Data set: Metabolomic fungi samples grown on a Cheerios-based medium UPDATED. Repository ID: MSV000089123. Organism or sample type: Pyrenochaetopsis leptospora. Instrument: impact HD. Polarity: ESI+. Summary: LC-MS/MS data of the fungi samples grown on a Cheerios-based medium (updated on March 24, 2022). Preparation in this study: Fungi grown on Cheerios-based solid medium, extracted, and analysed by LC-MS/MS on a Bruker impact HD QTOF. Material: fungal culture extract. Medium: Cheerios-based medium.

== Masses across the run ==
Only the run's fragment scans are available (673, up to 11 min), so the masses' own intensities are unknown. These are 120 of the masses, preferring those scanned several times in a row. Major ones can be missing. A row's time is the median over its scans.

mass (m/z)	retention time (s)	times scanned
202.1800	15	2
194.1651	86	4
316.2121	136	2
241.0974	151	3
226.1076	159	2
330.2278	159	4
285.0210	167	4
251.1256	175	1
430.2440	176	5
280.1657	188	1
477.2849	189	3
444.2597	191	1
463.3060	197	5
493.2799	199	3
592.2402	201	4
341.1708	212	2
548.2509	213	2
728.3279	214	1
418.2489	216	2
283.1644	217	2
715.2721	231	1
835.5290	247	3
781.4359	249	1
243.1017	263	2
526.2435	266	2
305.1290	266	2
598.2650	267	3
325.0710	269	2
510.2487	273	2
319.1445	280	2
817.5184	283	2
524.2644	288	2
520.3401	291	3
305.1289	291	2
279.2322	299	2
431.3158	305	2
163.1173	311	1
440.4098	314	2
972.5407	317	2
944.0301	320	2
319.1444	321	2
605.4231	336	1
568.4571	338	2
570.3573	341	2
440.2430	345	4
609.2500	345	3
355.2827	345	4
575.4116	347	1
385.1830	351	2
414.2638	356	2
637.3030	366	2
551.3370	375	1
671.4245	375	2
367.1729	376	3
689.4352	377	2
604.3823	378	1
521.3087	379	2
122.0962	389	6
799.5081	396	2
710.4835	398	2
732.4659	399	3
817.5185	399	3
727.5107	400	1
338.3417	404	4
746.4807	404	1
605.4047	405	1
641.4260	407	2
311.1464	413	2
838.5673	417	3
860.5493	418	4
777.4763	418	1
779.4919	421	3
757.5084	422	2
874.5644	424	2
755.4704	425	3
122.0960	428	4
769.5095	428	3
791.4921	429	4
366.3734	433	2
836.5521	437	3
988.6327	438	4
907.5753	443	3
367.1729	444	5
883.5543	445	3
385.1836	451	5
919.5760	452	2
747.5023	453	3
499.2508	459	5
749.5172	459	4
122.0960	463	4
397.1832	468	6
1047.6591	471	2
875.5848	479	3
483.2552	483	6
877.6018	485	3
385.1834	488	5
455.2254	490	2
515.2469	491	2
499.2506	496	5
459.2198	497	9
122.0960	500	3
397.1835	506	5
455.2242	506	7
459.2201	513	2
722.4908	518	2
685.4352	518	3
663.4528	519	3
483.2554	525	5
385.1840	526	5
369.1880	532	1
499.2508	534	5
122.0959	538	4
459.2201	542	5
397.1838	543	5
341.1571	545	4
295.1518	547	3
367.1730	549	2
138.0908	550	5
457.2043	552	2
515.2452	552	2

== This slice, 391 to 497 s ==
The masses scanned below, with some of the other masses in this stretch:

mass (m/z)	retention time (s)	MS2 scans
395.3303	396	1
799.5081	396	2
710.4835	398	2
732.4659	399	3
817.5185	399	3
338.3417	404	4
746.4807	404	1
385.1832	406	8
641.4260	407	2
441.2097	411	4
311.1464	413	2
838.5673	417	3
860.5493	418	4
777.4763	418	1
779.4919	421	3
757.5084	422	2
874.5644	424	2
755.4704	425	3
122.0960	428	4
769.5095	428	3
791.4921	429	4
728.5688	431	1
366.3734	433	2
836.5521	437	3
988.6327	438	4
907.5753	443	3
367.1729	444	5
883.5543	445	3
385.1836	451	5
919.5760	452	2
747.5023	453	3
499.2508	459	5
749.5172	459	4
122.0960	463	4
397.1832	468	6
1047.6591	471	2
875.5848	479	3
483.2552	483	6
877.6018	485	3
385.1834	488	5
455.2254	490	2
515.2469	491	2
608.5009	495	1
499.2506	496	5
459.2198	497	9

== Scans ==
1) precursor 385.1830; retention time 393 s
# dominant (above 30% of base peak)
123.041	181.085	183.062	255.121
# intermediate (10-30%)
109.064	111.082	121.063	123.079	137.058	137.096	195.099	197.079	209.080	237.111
Fragments with one fitting formula: 137.096 C9H13O+.

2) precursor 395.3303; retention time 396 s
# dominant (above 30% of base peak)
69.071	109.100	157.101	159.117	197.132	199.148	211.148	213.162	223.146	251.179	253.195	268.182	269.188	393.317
The ion is C28H43O+. Estimated probability 0.95.
Ranked candidates: Cerevisterol, CC(C)C(C)C=CC(C)C1CCC2C3=CC(O)C4(O)CC(O)CCC4(C)C3CCC21C as [M+H-2H2O]+: 0.08; CC(C)C(C)C=CC(C)C1CCC2C3=CC=C4CC(O)C=CC4(C)C3CCC21C as [M+H]+: 0.08; CC(C)C(C)C=CC(C)C1CCC2C3=C(CCC21C)C1(C)CCC(O)CC1C(O)C3O as [M+H-2H2O]+: 0.04; not listed: 0.80

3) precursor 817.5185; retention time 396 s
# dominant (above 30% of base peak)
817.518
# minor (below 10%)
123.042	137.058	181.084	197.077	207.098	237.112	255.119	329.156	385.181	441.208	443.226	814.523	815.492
Unassigned.

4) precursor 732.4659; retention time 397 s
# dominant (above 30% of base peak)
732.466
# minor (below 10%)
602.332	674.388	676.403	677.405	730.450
Neutral losses: C4H8 to 676.403. Tentative formulas, best first: C34H71NO13P+, score 0.16; C39H67NNaO10+, score 0.15.

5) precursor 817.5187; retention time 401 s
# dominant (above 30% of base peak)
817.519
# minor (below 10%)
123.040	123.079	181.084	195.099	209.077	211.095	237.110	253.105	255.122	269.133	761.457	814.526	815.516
Neutral losses: C4H8 to 761.457.

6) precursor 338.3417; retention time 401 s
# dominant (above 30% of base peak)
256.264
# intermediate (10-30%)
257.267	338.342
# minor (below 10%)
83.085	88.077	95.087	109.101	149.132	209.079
Ion C22H44NO+, likely [M+H]+ of C22H43NO; structure open. Estimated probability 0.83. Likely class: Fatty Acyls.
Ranked candidates for C22H43NO [M+H]+: N-cyclohexylhexadecanamide, CCCCCCCCCCCCCCCC(=O)NC1CCCCC1: 0.41; not listed: 0.59

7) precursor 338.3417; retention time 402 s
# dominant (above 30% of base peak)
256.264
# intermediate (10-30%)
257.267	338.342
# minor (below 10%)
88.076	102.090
Likely N-cyclohexylhexadecanamide, CCCCCCCCCCCCCCCC(=O)NC1CCCCC1 or a close isomer (C22H43NO, [M+H]+). Estimated probability 0.74.

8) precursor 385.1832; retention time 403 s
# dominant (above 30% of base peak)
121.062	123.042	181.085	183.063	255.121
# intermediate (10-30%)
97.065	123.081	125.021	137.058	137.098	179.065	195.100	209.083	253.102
Fragments with one fitting formula: 97.065 C6H9O+.

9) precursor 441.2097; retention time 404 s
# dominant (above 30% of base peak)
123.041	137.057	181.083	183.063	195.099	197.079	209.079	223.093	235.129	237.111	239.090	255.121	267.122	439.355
The ion is C20H34NaO9+. This scan alone may not settle the call.

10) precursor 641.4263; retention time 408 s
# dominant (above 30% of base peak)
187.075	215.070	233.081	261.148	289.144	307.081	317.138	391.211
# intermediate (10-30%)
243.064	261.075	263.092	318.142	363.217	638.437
Best ion formula, uncertain: C35H61O10+. This ion alone may not settle the call. Estimated probability 0.72.

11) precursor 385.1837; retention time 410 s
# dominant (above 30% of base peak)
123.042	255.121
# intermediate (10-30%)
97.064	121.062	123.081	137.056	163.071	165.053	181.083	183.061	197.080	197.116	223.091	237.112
No confident match or formula.

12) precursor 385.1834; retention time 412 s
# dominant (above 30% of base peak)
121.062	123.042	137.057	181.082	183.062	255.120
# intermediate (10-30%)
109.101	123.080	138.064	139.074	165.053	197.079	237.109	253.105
Best ion formula, uncertain: C17H30NaO8+. Estimated probability 0.60.

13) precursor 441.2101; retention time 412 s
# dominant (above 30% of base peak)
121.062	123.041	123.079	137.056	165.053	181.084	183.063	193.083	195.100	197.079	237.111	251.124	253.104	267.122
Ion C20H34NaO9+, likely [M+Na]+ of C20H34O9; structure open. This scan alone may not settle the call. Estimated probability 0.81.

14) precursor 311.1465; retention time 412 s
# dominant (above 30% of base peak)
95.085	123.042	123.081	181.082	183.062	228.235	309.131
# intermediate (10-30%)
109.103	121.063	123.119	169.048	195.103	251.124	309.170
Neutral losses: C2H4O2 to 251.124. Best ion formula, uncertain: C14H24NaO6+.

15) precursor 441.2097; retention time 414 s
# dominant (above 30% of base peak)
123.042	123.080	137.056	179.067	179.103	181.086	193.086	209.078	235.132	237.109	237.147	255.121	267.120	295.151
Neutral losses: C6H10O4 to 295.151. Ion C20H34NaO9+, likely [M+Na]+ of C20H34O9; structure open. This scan alone may not settle the call. Estimated probability 0.81.

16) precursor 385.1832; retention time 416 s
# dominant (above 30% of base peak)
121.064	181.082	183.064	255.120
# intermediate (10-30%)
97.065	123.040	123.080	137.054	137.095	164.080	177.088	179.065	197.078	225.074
Fragments with one fitting formula: 97.065 C6H9O+.

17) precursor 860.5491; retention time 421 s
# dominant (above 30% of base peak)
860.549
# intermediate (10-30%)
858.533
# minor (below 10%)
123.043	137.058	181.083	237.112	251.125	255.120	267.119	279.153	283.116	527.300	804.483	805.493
Neutral losses: C4H8 to 804.483.

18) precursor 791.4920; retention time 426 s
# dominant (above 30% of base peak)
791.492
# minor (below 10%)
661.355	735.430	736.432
Neutral losses: C4H8 to 735.430. Best ion formula, uncertain: C42H72NaO12+. This scan alone may not settle the call. Estimated probability 0.75.

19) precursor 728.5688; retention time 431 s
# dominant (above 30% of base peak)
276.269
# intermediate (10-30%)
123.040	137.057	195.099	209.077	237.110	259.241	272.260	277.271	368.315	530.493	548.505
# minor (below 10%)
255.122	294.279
Ion C41H78NO9+, likely [M+H]+ of C41H77NO9; structure open. Estimated probability 0.91.

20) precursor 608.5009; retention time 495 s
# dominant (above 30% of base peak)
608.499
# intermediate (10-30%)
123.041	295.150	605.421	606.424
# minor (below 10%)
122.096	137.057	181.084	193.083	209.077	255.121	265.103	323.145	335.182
Best ion formula, uncertain: C38H67NNaO3+. This ion alone may not settle the call.

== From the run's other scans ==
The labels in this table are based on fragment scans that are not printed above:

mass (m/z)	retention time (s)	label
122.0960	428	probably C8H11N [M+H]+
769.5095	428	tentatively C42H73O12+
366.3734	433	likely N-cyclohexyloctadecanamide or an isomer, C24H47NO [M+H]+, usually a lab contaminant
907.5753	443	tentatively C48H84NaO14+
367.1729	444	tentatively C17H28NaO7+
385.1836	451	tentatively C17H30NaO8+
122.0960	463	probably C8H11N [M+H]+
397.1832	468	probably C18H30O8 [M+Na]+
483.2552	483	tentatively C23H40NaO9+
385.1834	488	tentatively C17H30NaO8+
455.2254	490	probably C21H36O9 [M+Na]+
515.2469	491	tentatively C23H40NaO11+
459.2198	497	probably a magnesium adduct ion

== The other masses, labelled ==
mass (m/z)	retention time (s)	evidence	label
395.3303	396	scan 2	C28H43O+
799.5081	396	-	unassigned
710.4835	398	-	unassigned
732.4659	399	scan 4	unassigned
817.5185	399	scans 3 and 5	unassigned
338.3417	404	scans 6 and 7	likely N-cyclohexylhexadecanamide or an isomer, C22H43NO [M+H]+, usually a lab contaminant
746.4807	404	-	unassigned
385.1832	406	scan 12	tentatively C17H30NaO8+
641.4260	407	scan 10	tentatively C35H61O10+
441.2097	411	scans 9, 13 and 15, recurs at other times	probably C20H34O9 [M+Na]+ (perhaps background, or a peak's tail)
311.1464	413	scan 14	tentatively C14H24NaO6+
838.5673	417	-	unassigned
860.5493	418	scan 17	unassigned
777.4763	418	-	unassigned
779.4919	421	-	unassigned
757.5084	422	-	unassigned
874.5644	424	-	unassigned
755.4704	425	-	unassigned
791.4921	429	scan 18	tentatively C42H72NaO12+
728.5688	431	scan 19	probably C41H77NO9 [M+H]+
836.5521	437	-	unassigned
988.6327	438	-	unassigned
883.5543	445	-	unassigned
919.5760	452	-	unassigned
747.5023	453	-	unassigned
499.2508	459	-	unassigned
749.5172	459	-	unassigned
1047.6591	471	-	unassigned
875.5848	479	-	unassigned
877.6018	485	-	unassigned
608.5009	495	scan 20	tentatively C38H67NNaO3+
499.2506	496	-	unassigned